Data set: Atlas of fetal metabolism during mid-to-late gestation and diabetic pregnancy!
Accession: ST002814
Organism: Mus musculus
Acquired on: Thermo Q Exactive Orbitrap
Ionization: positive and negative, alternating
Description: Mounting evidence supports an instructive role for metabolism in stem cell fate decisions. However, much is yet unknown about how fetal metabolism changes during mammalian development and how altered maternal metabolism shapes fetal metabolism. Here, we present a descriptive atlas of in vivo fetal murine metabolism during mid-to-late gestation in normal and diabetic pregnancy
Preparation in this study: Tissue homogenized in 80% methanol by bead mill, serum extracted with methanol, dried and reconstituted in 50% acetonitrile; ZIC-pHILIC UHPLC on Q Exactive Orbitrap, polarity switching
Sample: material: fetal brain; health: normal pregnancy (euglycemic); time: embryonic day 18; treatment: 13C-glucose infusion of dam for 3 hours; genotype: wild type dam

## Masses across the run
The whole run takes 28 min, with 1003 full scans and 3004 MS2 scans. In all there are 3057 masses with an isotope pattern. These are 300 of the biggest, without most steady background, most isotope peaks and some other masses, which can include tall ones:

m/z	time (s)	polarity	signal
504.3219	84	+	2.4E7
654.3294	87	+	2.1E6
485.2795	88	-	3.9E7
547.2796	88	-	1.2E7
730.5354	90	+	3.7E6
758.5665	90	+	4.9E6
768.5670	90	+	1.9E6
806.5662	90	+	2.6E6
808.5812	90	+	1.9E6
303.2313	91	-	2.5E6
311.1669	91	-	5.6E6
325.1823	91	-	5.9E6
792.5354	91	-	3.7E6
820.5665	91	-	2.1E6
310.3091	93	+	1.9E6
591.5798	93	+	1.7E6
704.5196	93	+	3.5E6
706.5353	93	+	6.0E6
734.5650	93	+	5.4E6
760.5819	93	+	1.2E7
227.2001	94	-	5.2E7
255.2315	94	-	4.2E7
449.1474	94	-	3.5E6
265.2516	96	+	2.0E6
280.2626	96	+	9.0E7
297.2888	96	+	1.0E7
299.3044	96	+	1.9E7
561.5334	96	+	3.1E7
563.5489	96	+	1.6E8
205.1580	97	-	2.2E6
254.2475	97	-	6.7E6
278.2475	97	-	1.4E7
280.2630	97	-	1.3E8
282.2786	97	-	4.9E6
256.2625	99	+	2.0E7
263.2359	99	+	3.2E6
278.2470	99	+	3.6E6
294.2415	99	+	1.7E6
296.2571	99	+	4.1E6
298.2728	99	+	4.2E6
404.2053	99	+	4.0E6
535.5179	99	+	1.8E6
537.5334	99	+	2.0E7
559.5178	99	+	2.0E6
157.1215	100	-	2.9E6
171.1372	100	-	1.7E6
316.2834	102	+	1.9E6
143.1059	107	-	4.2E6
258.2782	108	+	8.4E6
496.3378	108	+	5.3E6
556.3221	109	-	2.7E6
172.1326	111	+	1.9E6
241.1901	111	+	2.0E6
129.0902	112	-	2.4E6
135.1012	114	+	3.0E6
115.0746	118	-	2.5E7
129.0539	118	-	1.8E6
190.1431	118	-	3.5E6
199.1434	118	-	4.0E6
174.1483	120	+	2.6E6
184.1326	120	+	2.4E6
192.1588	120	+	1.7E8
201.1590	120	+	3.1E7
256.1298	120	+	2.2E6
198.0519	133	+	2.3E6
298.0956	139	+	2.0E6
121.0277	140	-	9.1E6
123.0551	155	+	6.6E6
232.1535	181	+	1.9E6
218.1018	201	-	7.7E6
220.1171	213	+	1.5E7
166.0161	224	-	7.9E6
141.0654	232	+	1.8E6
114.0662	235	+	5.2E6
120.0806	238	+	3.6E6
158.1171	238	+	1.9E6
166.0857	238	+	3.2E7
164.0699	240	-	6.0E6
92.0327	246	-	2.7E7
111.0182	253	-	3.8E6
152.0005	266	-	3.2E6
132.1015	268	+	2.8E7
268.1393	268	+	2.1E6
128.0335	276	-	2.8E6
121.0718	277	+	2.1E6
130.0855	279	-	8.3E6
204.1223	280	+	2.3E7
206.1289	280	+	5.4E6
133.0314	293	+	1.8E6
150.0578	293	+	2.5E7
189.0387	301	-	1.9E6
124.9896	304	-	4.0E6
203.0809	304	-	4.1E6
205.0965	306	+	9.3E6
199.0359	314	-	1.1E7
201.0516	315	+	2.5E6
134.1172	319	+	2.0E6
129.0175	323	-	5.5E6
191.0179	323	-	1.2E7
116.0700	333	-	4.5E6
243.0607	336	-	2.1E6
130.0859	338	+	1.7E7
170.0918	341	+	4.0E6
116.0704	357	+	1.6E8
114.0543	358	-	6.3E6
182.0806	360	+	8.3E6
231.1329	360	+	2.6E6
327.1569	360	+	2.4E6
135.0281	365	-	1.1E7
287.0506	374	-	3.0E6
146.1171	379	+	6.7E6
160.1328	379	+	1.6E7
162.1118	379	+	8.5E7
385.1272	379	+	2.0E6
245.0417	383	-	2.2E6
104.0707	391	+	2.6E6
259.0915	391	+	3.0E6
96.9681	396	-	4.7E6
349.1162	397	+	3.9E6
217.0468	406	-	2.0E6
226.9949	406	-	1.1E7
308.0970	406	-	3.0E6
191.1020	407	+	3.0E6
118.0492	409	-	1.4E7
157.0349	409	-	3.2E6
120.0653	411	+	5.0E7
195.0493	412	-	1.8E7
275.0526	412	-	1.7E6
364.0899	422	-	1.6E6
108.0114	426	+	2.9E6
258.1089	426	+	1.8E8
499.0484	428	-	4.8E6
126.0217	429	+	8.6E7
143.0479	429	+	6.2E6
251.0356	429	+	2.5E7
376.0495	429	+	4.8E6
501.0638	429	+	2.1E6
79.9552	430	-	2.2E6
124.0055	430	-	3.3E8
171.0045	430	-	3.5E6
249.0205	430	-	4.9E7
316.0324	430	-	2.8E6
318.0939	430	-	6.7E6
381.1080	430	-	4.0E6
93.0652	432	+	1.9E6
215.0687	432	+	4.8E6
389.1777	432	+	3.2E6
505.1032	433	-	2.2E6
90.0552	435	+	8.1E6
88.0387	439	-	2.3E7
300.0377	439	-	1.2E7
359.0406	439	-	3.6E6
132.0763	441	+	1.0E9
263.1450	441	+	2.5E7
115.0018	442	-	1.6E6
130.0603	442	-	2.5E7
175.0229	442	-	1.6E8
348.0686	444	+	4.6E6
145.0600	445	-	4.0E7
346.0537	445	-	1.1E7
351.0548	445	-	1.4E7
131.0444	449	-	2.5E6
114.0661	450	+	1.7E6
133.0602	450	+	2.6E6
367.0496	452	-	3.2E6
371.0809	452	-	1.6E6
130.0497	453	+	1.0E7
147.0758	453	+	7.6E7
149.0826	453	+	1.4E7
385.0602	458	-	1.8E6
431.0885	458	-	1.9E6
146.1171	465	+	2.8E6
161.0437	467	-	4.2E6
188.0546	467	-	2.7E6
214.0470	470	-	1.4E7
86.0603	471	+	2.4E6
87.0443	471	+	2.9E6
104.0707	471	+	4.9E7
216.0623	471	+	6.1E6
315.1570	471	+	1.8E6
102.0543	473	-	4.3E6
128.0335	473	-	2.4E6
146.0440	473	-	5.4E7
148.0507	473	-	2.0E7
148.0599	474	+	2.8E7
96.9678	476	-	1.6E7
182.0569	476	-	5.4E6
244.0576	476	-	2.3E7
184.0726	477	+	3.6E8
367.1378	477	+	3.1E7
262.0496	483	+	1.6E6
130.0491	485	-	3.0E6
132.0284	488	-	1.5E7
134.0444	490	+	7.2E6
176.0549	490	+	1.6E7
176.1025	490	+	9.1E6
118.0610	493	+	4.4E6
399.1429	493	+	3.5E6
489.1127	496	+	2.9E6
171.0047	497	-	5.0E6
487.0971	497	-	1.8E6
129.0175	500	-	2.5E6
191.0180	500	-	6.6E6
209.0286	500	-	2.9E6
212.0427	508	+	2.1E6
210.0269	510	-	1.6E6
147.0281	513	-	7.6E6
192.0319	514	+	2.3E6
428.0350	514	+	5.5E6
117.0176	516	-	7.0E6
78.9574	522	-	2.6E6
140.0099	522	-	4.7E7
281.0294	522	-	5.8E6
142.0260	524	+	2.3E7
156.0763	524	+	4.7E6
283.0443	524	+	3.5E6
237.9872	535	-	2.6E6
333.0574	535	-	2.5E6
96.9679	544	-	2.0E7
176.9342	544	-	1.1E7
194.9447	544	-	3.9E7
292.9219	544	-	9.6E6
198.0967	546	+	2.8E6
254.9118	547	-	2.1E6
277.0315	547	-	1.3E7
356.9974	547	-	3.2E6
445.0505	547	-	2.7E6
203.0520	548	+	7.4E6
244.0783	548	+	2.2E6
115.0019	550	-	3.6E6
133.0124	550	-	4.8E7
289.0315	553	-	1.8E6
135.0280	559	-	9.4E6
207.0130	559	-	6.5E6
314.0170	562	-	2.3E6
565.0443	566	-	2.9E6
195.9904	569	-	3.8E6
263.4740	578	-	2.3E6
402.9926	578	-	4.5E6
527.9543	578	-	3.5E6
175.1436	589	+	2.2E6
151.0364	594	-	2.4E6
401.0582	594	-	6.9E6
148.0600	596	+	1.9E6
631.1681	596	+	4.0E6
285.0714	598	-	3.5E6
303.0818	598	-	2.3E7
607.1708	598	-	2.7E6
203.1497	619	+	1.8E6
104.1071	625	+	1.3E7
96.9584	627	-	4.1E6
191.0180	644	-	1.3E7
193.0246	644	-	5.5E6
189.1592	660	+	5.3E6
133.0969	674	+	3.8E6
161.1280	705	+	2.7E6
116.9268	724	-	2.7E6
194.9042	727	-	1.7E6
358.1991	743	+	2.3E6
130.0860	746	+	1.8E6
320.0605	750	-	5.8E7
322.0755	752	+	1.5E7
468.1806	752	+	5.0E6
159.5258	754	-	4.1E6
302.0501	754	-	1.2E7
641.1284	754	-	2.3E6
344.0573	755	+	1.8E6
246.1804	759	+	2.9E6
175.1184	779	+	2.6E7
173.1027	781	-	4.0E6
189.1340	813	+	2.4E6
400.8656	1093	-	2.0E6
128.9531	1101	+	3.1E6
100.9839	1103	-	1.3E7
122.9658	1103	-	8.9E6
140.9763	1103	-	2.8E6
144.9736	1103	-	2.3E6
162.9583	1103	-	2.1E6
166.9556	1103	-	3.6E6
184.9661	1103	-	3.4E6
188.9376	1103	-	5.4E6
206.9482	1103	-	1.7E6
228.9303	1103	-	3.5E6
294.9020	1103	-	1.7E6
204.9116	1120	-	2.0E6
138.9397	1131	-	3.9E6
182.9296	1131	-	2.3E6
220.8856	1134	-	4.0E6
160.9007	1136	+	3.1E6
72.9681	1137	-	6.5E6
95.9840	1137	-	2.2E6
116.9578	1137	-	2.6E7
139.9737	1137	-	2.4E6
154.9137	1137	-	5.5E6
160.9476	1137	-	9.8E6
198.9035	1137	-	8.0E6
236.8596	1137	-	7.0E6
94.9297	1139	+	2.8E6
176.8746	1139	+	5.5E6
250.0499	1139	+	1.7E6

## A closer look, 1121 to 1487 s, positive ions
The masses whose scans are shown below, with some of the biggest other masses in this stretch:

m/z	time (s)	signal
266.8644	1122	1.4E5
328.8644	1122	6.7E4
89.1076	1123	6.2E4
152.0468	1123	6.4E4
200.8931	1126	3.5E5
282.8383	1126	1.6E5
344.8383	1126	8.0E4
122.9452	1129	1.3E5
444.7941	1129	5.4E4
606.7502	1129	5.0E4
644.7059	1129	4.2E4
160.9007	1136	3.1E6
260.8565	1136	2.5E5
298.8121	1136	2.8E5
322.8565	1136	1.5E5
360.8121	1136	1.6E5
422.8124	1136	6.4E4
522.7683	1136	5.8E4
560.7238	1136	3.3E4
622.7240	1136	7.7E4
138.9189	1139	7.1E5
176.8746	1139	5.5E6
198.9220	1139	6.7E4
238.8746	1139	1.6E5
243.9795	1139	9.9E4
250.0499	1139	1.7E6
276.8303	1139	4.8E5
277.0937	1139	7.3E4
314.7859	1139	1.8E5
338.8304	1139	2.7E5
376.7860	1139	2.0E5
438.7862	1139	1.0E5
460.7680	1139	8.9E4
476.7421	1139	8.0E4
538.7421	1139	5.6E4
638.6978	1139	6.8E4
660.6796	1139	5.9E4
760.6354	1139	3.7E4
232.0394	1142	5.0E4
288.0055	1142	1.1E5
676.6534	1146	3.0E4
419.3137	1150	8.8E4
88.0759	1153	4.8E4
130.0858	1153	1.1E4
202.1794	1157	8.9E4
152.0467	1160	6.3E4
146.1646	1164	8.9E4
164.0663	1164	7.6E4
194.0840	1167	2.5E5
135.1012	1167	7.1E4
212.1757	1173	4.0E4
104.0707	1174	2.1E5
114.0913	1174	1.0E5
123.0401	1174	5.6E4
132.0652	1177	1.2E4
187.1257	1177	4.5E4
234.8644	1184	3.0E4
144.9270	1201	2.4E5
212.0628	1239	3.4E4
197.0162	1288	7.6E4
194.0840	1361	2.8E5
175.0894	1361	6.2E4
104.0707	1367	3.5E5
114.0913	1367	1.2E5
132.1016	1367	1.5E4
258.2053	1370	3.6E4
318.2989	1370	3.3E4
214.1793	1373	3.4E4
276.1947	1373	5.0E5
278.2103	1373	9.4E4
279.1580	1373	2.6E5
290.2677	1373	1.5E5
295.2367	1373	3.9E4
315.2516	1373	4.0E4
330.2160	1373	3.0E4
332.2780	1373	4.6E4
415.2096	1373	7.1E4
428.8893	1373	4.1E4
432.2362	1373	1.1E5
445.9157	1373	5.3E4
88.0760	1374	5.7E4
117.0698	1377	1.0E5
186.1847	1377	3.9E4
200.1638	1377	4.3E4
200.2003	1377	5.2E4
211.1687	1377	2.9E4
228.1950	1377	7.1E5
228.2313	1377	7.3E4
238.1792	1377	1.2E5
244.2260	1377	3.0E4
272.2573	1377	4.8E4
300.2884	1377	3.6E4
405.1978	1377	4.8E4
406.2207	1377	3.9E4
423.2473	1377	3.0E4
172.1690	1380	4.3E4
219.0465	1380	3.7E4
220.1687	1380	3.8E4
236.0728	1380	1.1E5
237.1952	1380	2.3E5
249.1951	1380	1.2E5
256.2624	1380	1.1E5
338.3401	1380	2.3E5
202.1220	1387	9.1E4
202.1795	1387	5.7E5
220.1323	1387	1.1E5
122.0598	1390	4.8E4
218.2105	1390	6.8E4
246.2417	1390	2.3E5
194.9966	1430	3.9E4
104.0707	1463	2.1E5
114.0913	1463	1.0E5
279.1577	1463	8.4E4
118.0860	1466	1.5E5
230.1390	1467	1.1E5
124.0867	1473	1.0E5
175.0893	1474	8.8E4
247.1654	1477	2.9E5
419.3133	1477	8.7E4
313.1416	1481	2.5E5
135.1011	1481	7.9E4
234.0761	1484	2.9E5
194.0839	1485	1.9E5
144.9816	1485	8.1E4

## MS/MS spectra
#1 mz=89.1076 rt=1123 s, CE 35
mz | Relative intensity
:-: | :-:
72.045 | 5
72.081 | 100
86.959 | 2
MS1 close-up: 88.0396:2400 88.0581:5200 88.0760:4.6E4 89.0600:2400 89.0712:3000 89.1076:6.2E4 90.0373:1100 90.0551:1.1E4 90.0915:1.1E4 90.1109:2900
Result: Composition C4H13N2+; not identified further. Confidence 1.00. Class: Organonitrogen compounds.
Structure candidates for C4H12N2 [M+H]+, most likely first: 14% Putrescine, NCCCCN; 4% 1,1-Dimethylethylenediamine, CN(C)CCN; 3% N'-methylpropane-1,3-diamine, CNCCCN; 3% N-Ethylethylenediamine, CCNCCN; 76% other
Assigned peaks: 72.081 C4H10N+

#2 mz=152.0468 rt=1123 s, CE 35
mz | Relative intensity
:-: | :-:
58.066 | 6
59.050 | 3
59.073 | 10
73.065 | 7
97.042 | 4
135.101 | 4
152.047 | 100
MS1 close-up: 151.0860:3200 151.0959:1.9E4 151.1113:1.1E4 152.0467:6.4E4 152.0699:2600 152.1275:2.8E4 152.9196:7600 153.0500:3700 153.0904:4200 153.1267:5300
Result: Composition C6H11KNO+; not identified further. Another ion of the same compound would help confirm this. Confidence 0.96.
Assigned peaks: 152.047 C6H11KNO+ precursor; 97.042 C4H10K+; 73.065 C4H9O+; 59.050 C3H7O+; 58.066 C3H8N+

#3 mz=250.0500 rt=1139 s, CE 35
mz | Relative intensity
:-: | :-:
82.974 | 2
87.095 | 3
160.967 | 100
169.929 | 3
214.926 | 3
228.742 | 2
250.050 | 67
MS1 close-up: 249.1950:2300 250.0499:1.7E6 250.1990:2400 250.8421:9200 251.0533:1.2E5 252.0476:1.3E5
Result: Composition C7H17KNO4S+; not identified further. Another ion of the same compound would help confirm this. Confidence 0.92.
Assigned peaks: 250.050 C7H17KNO4S+ precursor; 160.967 C3H6KO3S+

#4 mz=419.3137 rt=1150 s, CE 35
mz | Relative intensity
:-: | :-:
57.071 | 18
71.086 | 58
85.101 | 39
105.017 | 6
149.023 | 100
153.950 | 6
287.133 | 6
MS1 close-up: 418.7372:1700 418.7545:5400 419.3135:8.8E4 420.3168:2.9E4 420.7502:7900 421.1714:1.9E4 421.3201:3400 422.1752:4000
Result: Formula candidates: C26H43O4+, score 0.87. Assuming C26H43O4+: peaks explained: 149.023 C8H5O3+, 85.101 C6H13+, 71.086 C5H11+, 57.071 C4H9+. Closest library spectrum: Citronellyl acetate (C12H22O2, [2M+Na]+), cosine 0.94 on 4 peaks; too weak to name it.

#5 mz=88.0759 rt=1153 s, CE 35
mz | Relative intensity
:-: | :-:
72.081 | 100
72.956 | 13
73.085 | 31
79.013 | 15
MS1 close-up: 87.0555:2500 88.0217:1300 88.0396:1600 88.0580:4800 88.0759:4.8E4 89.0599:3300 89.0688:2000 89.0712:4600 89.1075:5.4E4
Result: Tentative composition C4H10NO+.

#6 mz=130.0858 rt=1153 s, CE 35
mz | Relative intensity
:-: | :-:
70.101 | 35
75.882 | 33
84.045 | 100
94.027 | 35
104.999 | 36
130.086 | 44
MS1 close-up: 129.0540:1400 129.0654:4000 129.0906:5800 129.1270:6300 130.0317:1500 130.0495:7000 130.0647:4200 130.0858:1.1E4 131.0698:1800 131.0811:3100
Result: Composition C6H12NO2+; not identified further. The spectrum may be mixed.

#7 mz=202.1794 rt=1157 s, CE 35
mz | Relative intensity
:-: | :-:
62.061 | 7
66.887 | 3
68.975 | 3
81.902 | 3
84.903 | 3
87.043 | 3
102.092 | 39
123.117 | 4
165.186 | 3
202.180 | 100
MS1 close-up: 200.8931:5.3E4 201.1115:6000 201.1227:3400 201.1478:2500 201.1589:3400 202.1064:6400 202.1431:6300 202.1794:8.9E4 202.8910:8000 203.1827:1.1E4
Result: [M+H]+ of C11H23NO2, probably 4-Hydroxy-1-(2-hydroxyethyl)-2,2,6,6-tetramethylpiperidine, CC1(C)CC(O)CC(C)(C)N1CCO. Confidence 0.75. Class: Piperidines.
Structure candidates for C11H23NO2 [M+H]+, most likely first: 75% 4-Hydroxy-1-(2-hydroxyethyl)-2,2,6,6-tetramethylpiperidine, CC1(C)CC(O)CC(C)(C)N1CCO; 4% 1-(2-hydroxyethyl)-2,2,5,6-tetramethylpiperidin-4-ol, CC1C(O)CC(C)(C)N(CCO)C1C; 4% 1-(2-hydroxyethyl)-2,2,5,5-tetramethylpiperidin-4-ol, CC1(C)CN(CCO)C(C)(C)CC1O; 17% other
Assigned peaks: 202.180 C11H24NO2+ precursor; 123.117 C9H15+; 102.092 C5H12NO+; 87.043 C4H7O2+; 62.061 C2H8NO+

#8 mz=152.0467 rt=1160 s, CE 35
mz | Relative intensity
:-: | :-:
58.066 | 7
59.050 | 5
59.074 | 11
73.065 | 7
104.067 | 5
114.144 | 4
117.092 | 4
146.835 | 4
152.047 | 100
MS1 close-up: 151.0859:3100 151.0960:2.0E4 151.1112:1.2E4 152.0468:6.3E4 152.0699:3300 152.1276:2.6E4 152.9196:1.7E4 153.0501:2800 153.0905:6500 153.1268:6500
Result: Tentative composition C5H11ClNO2+. Confidence 0.54.
Structure candidates for C5H11ClNO2 [M]+, most likely first: 17% C[N+](C)(C)CC(=O)OCl (in silico); 83% other
Assigned peaks: 152.047 C5H11ClNO2+ precursor; 73.065 C4H9O+; 59.050 C3H7O+; 58.066 C3H8N+

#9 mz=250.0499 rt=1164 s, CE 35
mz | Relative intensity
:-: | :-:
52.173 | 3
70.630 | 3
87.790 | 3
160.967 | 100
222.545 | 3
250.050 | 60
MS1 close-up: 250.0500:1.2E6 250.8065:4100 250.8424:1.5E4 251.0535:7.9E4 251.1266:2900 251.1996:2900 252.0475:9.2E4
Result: Composition C7H17KNO4S+; not identified further. Another ion of the same compound would help confirm this. Confidence 0.94.
Assigned peaks: 250.050 C7H17KNO4S+ precursor; 160.967 C3H6KO3S+

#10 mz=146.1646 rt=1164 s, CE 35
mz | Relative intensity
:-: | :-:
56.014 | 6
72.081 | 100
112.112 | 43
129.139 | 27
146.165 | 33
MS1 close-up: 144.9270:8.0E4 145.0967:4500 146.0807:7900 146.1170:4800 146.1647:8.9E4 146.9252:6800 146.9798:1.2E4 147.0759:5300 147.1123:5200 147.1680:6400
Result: Likely spermidine, NCCCCNCCCN or a close isomer (C7H19N3, [M+H]+). Confidence 0.70. Class: Organonitrogen compounds.
Structure candidates for C7H19N3 [M+H]+, most likely first: 39% spermidine, NCCCCNCCCN; 61% other
Assigned peaks: 146.165 C7H20N3+ precursor; 129.139 C7H17N2+; 72.081 C4H10N+

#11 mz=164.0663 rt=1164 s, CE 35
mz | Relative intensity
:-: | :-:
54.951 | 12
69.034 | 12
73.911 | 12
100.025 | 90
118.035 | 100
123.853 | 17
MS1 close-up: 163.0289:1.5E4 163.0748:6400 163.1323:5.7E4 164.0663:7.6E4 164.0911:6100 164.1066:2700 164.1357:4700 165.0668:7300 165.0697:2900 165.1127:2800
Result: Probably not a sample metabolite as such: magnesium adduct ion, MgC6H10N3O+. A better scan would help confirm this. Confidence 0.88.

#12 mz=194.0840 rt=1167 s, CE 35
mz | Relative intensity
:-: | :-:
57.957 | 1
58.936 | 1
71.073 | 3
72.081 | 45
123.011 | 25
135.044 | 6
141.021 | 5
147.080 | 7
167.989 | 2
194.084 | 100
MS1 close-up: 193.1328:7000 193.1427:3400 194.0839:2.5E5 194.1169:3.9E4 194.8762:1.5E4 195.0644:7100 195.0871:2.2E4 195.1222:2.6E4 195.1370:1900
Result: Tentative composition C7H16NO3S+. Confidence 0.77.
Assigned peaks: 194.084 C7H16NO3S+ precursor; 123.011 C3H7O3S+; 72.081 C4H10N+

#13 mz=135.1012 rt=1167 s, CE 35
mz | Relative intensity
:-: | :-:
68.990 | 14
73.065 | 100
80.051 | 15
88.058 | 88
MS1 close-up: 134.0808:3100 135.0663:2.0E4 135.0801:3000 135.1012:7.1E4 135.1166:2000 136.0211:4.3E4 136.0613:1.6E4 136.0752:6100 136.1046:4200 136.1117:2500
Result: Composition C6H15O3+; not identified further.

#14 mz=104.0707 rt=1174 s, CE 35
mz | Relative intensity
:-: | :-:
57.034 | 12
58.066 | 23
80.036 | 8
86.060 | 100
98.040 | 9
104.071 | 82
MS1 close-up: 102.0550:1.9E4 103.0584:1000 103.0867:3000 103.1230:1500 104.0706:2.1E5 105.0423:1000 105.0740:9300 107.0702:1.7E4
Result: Tentatively 3-aminoisobutanoic acid, CC(CN)C(=O)O (C4H9NO2, [M+H]+). Confidence 0.62.
Structure candidates for C4H9NO2 [M+H]+, most likely first: 62% 3-aminoisobutanoic acid, CC(CN)C(=O)O; 38% other
Assigned peaks: 104.071 C4H10NO2+ precursor; 86.060 C4H8NO+; 58.066 C3H8N+; 57.034 C3H5O+

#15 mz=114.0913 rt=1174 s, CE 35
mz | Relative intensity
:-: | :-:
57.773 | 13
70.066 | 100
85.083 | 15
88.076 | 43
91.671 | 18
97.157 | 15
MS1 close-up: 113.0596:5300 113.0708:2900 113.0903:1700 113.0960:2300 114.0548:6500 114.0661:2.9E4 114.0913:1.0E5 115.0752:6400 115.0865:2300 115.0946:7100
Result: Composition C6H12NO+; not identified further. Confidence 0.95.
Structure candidates for C6H11NO [M+H]+, most likely first: 14% 2,4,5-trimethyl-2,5-dihydro-1,3-oxazole, CC1=NC(C)OC1C; 86% other
Assigned peaks: 88.076 C4H10NO+; 70.066 C4H8N+

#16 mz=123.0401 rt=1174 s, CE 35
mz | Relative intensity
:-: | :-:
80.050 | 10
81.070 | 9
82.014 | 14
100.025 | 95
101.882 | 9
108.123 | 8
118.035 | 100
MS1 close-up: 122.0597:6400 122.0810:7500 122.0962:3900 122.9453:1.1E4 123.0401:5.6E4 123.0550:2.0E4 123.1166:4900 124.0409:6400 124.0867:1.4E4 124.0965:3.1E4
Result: Probably not a sample metabolite as such: magnesium adduct ion, MgC4H7N2O+. Confidence 0.92.

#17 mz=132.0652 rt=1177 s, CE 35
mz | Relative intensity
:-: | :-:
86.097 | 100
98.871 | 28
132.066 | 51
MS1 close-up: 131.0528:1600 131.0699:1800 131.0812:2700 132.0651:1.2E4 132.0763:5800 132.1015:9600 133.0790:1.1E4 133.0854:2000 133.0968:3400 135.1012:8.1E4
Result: Composition C5H10NO3+; not identified further. A better scan would help confirm this. Some main peaks are unassigned, so the spectrum may be mixed. The spectrum may be mixed.

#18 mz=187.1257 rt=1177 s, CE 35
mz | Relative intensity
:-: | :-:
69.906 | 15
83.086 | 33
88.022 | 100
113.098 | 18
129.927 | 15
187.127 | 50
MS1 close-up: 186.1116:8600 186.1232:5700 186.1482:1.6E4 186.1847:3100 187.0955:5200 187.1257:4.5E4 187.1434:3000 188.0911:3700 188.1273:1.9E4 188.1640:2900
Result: By mass alone: 83.086 C6H11+.

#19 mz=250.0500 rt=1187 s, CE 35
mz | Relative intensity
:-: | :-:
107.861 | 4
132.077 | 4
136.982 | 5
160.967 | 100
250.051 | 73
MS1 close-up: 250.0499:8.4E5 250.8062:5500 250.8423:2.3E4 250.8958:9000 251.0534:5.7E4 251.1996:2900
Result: Composition C7H17KNO4S+; not identified further. Another ion of the same compound would help confirm this. Confidence 0.95.
Assigned peaks: 250.051 C7H17KNO4S+ precursor; 160.967 C3H6KO3S+; 136.982 C5H6KS+

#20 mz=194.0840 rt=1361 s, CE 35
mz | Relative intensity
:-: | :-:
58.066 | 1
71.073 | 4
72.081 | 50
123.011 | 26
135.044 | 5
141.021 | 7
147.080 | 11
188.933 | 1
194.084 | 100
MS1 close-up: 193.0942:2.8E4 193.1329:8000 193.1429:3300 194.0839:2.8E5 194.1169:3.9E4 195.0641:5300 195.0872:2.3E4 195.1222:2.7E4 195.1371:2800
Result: Tentative composition C7H16NO3S+. Confidence 0.77.
Assigned peaks: 194.084 C7H16NO3S+ precursor; 123.011 C3H7O3S+; 72.081 C4H10N+

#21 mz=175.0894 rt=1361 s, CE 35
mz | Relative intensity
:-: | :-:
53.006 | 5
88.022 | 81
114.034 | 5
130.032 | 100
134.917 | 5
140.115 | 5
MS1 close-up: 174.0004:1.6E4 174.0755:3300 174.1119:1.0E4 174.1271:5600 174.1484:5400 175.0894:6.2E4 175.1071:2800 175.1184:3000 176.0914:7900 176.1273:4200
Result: Tentative composition C7H15N2OS+. Confidence 0.51.
Structure candidates for C7H14N2OS [M+H]+, most likely first: 38% N,N-dimethylmorpholine-4-carbothioamide, CN(C)C(=S)N1CCOCC1; 62% other
Assigned peaks: 130.032 C5H8NOS+; 88.022 C3H6NS+

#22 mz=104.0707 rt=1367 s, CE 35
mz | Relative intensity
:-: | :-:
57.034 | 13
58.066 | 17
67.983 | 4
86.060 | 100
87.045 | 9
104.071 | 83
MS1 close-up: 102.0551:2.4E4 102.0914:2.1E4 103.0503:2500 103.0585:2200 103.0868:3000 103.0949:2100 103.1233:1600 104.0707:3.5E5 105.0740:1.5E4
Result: Tentatively 3-aminoisobutanoic acid, CC(CN)C(=O)O (C4H9NO2, [M+H]+). Confidence 0.62.
Structure candidates for C4H9NO2 [M+H]+, most likely first: 62% 3-aminoisobutanoic acid, CC(CN)C(=O)O; 38% other
Assigned peaks: 104.071 C4H10NO2+ precursor; 87.045 C4H7O2+; 86.060 C4H8NO+; 58.066 C3H8N+; 57.034 C3H5O+

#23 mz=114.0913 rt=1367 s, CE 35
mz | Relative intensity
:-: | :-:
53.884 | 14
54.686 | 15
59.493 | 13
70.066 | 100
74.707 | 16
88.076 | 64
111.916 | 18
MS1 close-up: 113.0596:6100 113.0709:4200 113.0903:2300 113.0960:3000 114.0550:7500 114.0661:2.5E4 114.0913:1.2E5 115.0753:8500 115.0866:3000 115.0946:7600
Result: Composition C6H12NO+; not identified further. Confidence 0.95.
Structure candidates for C6H11NO [M+H]+, most likely first: 15% 2,4,5-trimethyl-2,5-dihydro-1,3-oxazole, CC1=NC(C)OC1C; 85% other
Assigned peaks: 88.076 C4H10NO+; 70.066 C4H8N+

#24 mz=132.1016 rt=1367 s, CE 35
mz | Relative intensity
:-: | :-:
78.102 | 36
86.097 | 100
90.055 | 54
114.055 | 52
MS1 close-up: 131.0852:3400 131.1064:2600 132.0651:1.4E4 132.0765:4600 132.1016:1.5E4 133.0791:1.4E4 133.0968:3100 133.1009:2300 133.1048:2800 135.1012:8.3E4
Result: Ion C6H14NO2+, likely [M+H]+ of C6H13NO2; structure open. Confidence 0.84. The spectrum may be mixed.
Structure candidates for C6H13NO2 [M+H]+, most likely first: 23% 2-(propan-2-ylamino)propanoic acid, CC(C)NC(C)C(=O)O; 8% 2-(propylamino)propanoic acid, CCCNC(C)C(=O)O; 69% other
Assigned peaks: 90.055 C3H8NO2+; 86.097 C5H12N+

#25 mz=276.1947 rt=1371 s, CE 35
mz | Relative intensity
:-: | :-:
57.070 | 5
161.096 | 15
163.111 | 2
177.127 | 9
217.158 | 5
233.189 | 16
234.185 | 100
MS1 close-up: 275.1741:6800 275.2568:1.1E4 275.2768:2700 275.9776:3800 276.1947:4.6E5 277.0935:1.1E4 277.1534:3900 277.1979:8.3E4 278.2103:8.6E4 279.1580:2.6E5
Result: Composition C17H26NO2+; not identified further. Confidence 0.93.
Structure candidates for C17H25NO2 [M+H]+, most likely first: 10% CC(C)(C)c1cc(C2CC(=O)N2)cc(C(C)(C)C)c1O (in silico); 3% 3-(3,5-ditert-butyl-2-hydroxyphenyl)prop-2-enamide, CC(C)(C)c1cc(C=CC(N)=O)c(O)c(C(C)(C)C)c1; 87% other
Assigned peaks: 234.185 C15H24NO+; 233.189 C16H25O+; 217.158 C15H21O+; 177.127 C12H17O+; 161.096 C11H13O+; 57.070 C4H9+

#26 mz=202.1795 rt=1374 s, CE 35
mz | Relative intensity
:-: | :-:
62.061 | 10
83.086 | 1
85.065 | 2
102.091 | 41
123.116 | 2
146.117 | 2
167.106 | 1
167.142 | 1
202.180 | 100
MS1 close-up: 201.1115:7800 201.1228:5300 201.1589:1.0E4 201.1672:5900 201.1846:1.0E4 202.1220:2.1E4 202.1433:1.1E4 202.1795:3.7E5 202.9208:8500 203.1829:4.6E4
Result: [M+H]+ of C11H23NO2, probably 4-Hydroxy-1-(2-hydroxyethyl)-2,2,6,6-tetramethylpiperidine, CC1(C)CC(O)CC(C)(C)N1CCO. Confidence 0.78. Class: Piperidines.
Structure candidates for C11H23NO2 [M+H]+, most likely first: 78% 4-Hydroxy-1-(2-hydroxyethyl)-2,2,6,6-tetramethylpiperidine, CC1(C)CC(O)CC(C)(C)N1CCO; 4% 1-(2-hydroxyethyl)-2,2,5,6-tetramethylpiperidin-4-ol, CC1C(O)CC(C)(C)N(CCO)C1C; 4% 1-(2-hydroxyethyl)-2,2,5,5-tetramethylpiperidin-4-ol, CC1(C)CN(CCO)C(C)(C)CC1O; 14% other
Assigned peaks: 202.180 C11H24NO2+ precursor; 146.117 C7H16NO2+; 123.116 C9H15+; 102.091 C5H12NO+; 85.065 C5H9O+; 62.061 C2H8NO+

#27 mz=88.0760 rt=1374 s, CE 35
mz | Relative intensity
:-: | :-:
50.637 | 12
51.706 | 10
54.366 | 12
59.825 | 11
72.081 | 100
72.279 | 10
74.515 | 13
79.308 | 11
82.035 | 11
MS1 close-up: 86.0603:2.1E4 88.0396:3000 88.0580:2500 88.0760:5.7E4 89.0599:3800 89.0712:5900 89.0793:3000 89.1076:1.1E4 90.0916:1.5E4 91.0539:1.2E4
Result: Tentative composition C4H10NO+.

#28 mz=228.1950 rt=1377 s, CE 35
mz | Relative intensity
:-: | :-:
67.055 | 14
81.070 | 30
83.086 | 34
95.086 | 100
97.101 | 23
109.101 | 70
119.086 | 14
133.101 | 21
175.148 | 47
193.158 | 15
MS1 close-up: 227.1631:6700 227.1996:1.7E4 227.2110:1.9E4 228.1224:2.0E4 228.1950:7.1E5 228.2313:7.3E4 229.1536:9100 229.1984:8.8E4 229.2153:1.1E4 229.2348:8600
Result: Composition C13H26NO2+; not identified further. Confidence 1.00.
Assigned peaks: 193.158 C13H21O+; 175.148 C13H19+; 133.101 C10H13+; 119.086 C9H11+; 109.101 C8H13+; 97.101 C7H13+; 95.086 C7H11+; 83.086 C6H11+; 81.070 C6H9+; 67.055 C5H7+

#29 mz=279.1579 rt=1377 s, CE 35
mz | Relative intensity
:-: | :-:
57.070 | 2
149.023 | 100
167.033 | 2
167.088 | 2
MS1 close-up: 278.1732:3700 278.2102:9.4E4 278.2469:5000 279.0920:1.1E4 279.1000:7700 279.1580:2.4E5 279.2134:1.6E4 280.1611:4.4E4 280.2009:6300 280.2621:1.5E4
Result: Tentatively MEHP, CCCCC(CC)COC(=O)c1ccccc1C(=O)O (C16H22O4, [M+H]+). Confidence 0.65. Class: Benzene and substituted derivatives.
Structure candidates for C16H22O4 [M+H]+, most likely first: 65% MEHP, CCCCC(CC)COC(=O)c1ccccc1C(=O)O; 4% Octyl hydrogen phthalate, CCCCCCCCOC(=O)c1ccccc1C(=O)O; 31% other
Assigned peaks: 149.023 C8H5O3+

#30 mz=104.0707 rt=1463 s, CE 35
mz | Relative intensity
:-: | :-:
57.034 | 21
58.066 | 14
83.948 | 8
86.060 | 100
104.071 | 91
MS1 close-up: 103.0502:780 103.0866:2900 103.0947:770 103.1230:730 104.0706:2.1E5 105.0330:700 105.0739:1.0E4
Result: Tentatively 3-aminoisobutanoic acid, CC(CN)C(=O)O (C4H9NO2, [M+H]+). Confidence 0.62.
Structure candidates for C4H9NO2 [M+H]+, most likely first: 62% 3-aminoisobutanoic acid, CC(CN)C(=O)O; 38% other
Assigned peaks: 104.071 C4H10NO2+ precursor; 86.060 C4H8NO+; 58.066 C3H8N+; 57.034 C3H5O+

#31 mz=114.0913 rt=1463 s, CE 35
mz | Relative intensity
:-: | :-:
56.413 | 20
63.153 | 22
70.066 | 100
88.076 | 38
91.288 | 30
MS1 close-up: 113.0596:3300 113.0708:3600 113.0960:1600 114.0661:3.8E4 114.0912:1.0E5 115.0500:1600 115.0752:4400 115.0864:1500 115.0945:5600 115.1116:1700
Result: Ion C6H12NO+, likely [M+H]+ of C6H11NO; structure open. Confidence 0.86.
Structure candidates for C6H13NO2 [M+H-H2O]+, most likely first: 16% 4-(2-Hydroxyethyl)morpholine, OCCN1CCOCC1; 84% other
Assigned peaks: 88.076 C4H10NO+; 70.066 C4H8N+

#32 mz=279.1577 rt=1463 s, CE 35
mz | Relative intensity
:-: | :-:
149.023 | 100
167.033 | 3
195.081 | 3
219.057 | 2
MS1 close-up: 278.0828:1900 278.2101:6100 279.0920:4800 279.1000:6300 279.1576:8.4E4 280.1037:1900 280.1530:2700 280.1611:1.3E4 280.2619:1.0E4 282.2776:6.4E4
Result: Tentatively MEHP, CCCCC(CC)COC(=O)c1ccccc1C(=O)O (C16H22O4, [M+H]+). Confidence 0.65. Class: Benzene and substituted derivatives.
Structure candidates for C16H22O4 [M+H]+, most likely first: 65% MEHP, CCCCC(CC)COC(=O)c1ccccc1C(=O)O; 4% Octyl hydrogen phthalate, CCCCCCCCOC(=O)c1ccccc1C(=O)O; 31% other
Assigned peaks: 149.023 C8H5O3+

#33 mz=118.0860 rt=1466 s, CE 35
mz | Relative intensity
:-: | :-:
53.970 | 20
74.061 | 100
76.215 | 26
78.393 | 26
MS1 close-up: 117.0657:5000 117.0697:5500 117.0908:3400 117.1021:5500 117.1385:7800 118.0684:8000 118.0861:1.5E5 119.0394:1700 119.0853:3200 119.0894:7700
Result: Tentative composition C5H12NO2+. Confidence 0.77.
Assigned peaks: 74.061 C3H8NO+

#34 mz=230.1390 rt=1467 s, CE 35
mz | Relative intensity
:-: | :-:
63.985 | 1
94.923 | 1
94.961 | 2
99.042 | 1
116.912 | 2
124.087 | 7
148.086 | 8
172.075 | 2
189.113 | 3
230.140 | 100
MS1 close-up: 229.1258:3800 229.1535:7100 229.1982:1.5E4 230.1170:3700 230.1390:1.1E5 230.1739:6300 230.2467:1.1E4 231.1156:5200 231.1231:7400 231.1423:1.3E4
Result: Composition C12H16N5+; not identified further. A better scan would help confirm this. Confidence 0.95.
Assigned peaks: 230.140 C12H16N5+ precursor; 189.113 C10H13N4+; 172.075 C9H8N4+•; 148.086 C8H10N3+; 124.087 C6H10N3+

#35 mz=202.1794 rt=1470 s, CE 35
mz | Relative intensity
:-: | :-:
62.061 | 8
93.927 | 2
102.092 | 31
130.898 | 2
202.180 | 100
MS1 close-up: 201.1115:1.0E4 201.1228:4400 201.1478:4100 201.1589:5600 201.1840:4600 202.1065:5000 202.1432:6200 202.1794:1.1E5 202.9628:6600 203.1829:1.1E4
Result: [M+H]+ of C11H23NO2, probably 4-Hydroxy-1-(2-hydroxyethyl)-2,2,6,6-tetramethylpiperidine, CC1(C)CC(O)CC(C)(C)N1CCO. Confidence 0.77.
Structure candidates for C11H23NO2 [M+H]+, most likely first: 77% 4-Hydroxy-1-(2-hydroxyethyl)-2,2,6,6-tetramethylpiperidine, CC1(C)CC(O)CC(C)(C)N1CCO; 23% other
Assigned peaks: 202.180 C11H24NO2+ precursor; 102.092 C5H12NO+; 62.061 C2H8NO+

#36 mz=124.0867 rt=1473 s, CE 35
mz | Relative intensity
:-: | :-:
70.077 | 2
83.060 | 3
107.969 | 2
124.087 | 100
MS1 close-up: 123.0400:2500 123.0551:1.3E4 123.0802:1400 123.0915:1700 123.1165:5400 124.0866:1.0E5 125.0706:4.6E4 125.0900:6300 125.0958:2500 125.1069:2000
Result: Tentative composition C6H10N3+. Confidence 0.72.
Assigned peaks: 124.087 C6H10N3+ precursor; 83.060 C4H7N2+

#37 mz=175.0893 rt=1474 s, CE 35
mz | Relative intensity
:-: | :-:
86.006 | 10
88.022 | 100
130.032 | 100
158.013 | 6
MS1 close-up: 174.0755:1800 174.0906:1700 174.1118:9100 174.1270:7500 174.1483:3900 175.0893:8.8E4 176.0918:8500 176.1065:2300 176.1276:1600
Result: Tentatively N,N-dimethylmorpholine-4-carbothioamide, CN(C)C(=S)N1CCOCC1 (C7H14N2OS, [M+H]+). Confidence 0.59.
Structure candidates for C7H14N2OS [M+H]+, most likely first: 59% N,N-dimethylmorpholine-4-carbothioamide, CN(C)C(=S)N1CCOCC1; 41% other
Assigned peaks: 130.032 C5H8NOS+; 88.022 C3H6NS+; 86.006 C3H4NS+

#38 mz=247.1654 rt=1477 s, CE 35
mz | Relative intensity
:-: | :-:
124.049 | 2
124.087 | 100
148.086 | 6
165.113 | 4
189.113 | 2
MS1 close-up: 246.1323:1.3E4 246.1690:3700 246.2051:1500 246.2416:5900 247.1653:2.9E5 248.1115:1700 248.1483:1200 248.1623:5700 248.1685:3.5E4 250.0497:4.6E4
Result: Tentative composition C12H19N6+. Confidence 0.74.
Assigned peaks: 165.113 C8H13N4+; 148.086 C8H10N3+; 124.087 C6H10N3+

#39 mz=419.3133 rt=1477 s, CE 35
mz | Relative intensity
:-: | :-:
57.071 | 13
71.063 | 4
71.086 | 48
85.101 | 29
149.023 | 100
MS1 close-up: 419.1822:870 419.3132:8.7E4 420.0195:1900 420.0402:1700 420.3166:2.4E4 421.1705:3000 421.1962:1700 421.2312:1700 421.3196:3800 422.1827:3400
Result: Formula candidates: C26H43O4+, score 0.90. Assuming C26H43O4+: fragments: 149.023 C8H5O3+, 85.101 C6H13+, 71.086 C5H11+, 57.071 C4H9+. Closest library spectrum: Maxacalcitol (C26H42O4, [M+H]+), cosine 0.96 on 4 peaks; too weak to name it.

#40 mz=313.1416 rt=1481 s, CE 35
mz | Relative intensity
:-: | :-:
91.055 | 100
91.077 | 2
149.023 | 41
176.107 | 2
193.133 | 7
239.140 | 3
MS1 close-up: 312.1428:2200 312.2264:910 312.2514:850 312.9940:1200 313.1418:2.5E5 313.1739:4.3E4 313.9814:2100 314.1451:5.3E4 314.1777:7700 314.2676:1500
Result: Likely Benzyl butyl phthalate, CCCCOC(=O)c1ccccc1C(=O)OCc1ccccc1 or a close isomer (C19H20O4, [M+H]+). Confidence 0.86. Class: Benzene and substituted derivatives.
Assigned peaks: 149.023 C8H5O3+; 91.055 C7H7+

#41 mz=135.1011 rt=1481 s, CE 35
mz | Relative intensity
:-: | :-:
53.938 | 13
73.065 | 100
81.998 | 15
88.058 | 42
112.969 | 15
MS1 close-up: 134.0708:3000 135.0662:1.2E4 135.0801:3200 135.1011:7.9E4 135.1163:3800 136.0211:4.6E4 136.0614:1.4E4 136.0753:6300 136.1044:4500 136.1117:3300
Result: Ion C6H15O3+, likely [M+H]+ of C6H14O3; structure open. Confidence 0.75. Class: Organooxygen compounds.
Structure candidates for C6H14O3 [M+H]+, most likely first: 39% 2-(2-Ethoxyethoxy)ethanol, CCOCCOCCO; 61% other
Assigned peaks: 73.065 C4H9O+

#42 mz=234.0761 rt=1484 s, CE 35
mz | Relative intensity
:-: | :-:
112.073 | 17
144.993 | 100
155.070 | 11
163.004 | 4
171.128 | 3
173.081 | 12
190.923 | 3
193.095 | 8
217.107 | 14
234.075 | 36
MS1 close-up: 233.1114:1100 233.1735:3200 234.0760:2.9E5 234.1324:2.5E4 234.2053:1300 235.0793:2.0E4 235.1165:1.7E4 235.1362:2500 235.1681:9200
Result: Tentatively C[N+](C)(CCO)CCCS(=O)(=O)[O-] (C7H17NO4S, [M+Na]+). Confidence 0.59. Class: Organic sulfonic acids and derivatives.
Structure candidates for C7H17NO4S [M+Na]+, most likely first: 59% C[N+](C)(CCO)CCCS(=O)(=O)[O-]; 41% other
Assigned peaks: 234.075 C7H17NNaO4S+ precursor; 144.993 C3H6NaO3S+; 112.073 C4H11NNaO+

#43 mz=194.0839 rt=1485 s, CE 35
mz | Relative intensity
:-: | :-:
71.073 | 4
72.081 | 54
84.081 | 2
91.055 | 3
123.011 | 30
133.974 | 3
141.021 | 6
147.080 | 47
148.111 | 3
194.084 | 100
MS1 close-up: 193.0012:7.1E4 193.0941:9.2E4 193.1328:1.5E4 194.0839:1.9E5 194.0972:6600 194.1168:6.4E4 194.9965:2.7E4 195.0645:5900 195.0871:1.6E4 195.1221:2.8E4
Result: Ion C7H16NO3S+, likely [M+H-H2O]+ of C7H17NO4S; structure open. A better scan would help confirm this. Confidence 0.71.
Structure candidates for C7H17NO4S [M+H-H2O]+, most likely first: 32% 3-[2-hydroxypropyl(methyl)amino]propane-1-sulfonic acid, CC(O)CN(C)CCCS(=O)(=O)O; 68% other
Assigned peaks: 194.084 C7H16NO3S+ precursor; 123.011 C3H7O3S+; 91.055 C7H7+; 72.081 C4H10N+

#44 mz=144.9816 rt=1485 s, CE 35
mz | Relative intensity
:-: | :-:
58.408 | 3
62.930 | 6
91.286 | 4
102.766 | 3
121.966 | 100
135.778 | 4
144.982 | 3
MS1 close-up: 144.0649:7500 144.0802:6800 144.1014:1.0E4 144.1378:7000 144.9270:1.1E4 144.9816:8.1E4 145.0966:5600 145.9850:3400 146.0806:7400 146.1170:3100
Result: Reads as inorganic or metal-containing ion. A better scan would help confirm this. Confidence 0.78.

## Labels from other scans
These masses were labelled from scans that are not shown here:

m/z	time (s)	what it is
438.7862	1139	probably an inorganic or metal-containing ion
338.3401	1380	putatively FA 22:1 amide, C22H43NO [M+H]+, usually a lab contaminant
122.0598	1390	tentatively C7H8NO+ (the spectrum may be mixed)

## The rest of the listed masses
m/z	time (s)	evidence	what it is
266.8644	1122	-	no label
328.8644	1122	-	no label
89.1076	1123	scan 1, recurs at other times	C4H13N2+ (perhaps background, or a peak's tail)
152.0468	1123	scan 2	probably C6H11KNO+
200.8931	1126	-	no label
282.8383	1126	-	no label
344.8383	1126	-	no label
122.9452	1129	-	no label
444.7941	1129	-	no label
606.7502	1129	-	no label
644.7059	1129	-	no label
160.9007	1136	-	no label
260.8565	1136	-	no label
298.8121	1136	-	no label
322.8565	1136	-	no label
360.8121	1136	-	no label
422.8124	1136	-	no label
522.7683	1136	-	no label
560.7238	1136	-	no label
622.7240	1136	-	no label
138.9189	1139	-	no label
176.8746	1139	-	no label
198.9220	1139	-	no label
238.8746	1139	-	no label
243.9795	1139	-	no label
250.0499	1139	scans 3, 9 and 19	probably C7H17KNO4S+
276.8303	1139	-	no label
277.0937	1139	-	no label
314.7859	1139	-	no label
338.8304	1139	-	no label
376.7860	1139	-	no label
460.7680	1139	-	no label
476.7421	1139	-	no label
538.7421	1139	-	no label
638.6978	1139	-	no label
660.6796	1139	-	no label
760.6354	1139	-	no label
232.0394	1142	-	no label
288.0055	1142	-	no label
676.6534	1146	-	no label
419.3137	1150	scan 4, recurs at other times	no label (perhaps background, or a peak's tail)
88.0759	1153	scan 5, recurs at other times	tentatively C4H10NO+ (perhaps background, or a peak's tail)
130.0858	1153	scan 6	probably C6H12NO2+ (the spectrum may be mixed)
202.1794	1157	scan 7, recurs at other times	likely 4-Hydroxy-1-(2-hydroxyethyl)-2,2,6,6-tetramethylpiperidine, C11H23NO2 [M+H]+, usually a lab contaminant (perhaps background, or a peak's tail)
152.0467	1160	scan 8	tentatively C5H11ClNO2+
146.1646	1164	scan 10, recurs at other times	likely spermidine or an isomer, C7H19N3 [M+H]+ (perhaps background, or a peak's tail)
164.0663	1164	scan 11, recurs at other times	probably a magnesium adduct ion (perhaps background, or a peak's tail)
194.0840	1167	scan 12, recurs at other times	tentatively C7H16NO3S+ (perhaps background, or a peak's tail)
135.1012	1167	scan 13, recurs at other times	probably C6H15O3+ (perhaps background, or a peak's tail)
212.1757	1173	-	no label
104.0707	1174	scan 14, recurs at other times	tentatively 3-aminoisobutanoic acid, C4H9NO2 [M+H]+ (perhaps background, or a peak's tail)
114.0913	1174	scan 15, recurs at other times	C6H12NO+ (perhaps background, or a peak's tail)
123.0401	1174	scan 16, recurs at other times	probably a magnesium adduct ion (perhaps background, or a peak's tail)
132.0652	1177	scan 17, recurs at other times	probably C5H10NO3+ (the spectrum may be mixed) (perhaps background, or a peak's tail)
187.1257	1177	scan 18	no label
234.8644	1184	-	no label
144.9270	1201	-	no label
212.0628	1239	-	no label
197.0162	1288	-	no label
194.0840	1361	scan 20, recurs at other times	tentatively C7H16NO3S+ (perhaps background, or a peak's tail)
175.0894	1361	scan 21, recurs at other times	tentatively C7H15N2OS+ (perhaps background, or a peak's tail)
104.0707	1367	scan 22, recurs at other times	tentatively 3-aminoisobutanoic acid, C4H9NO2 [M+H]+ (perhaps background, or a peak's tail)
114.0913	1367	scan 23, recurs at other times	C6H12NO+ (perhaps background, or a peak's tail)
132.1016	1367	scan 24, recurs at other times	probably C6H13NO2 [M+H]+ (the spectrum may be mixed) (perhaps background, or a peak's tail)
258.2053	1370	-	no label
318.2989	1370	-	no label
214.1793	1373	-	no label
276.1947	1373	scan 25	C17H26NO2+
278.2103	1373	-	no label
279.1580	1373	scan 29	tentatively MEHP, C16H22O4 [M+H]+, usually a lab contaminant
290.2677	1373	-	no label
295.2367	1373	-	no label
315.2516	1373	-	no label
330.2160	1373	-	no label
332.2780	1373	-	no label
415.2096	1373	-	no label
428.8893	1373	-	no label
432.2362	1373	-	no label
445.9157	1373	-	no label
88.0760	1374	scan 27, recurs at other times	tentatively C4H10NO+ (perhaps background, or a peak's tail)
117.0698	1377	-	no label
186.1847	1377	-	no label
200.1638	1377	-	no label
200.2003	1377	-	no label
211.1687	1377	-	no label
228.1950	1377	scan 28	C13H26NO2+
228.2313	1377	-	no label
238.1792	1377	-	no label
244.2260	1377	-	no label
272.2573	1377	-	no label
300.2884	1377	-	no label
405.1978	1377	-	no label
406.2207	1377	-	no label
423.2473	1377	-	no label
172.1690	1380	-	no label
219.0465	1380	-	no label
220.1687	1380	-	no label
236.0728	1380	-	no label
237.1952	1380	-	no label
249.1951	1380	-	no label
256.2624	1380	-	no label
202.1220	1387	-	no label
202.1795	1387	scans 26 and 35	likely 4-Hydroxy-1-(2-hydroxyethyl)-2,2,6,6-tetramethylpiperidine, C11H23NO2 [M+H]+, usually a lab contaminant
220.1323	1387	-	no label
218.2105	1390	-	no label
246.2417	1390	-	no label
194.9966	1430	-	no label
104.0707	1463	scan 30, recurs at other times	tentatively 3-aminoisobutanoic acid, C4H9NO2 [M+H]+ (perhaps background, or a peak's tail)
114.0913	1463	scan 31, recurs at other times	probably C6H11NO [M+H]+ (perhaps background, or a peak's tail)
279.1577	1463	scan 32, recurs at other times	tentatively MEHP, C16H22O4 [M+H]+, usually a lab contaminant (perhaps background, or a peak's tail)
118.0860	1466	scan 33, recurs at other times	tentatively C5H12NO2+ (perhaps background, or a peak's tail)
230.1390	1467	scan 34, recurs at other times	probably C12H16N5+ (perhaps background, or a peak's tail)
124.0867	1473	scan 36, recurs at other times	tentatively C6H10N3+ (perhaps background, or a peak's tail)
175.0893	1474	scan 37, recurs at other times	tentatively N,N-dimethylmorpholine-4-carbothioamide, C7H14N2OS [M+H]+ (perhaps background, or a peak's tail)
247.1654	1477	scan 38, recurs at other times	tentatively C12H19N6+ (perhaps background, or a peak's tail)
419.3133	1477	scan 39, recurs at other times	no label (perhaps background, or a peak's tail)
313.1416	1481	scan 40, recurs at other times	likely Benzyl butyl phthalate or an isomer, C19H20O4 [M+H]+, usually a lab contaminant (perhaps background, or a peak's tail)
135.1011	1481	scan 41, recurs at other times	probably C6H14O3 [M+H]+ (perhaps background, or a peak's tail)
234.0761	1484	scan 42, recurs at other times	tentatively C[N+](C)(CCO)CCCS(=O)(=O)[O-], C7H17NO4S [M+Na]+, usually a lab contaminant (perhaps background, or a peak's tail)
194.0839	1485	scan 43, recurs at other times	probably C7H17NO4S [M+H-H2O]+ (perhaps background, or a peak's tail)
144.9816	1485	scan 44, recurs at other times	probably an inorganic or metal-containing ion (perhaps background, or a peak's tail)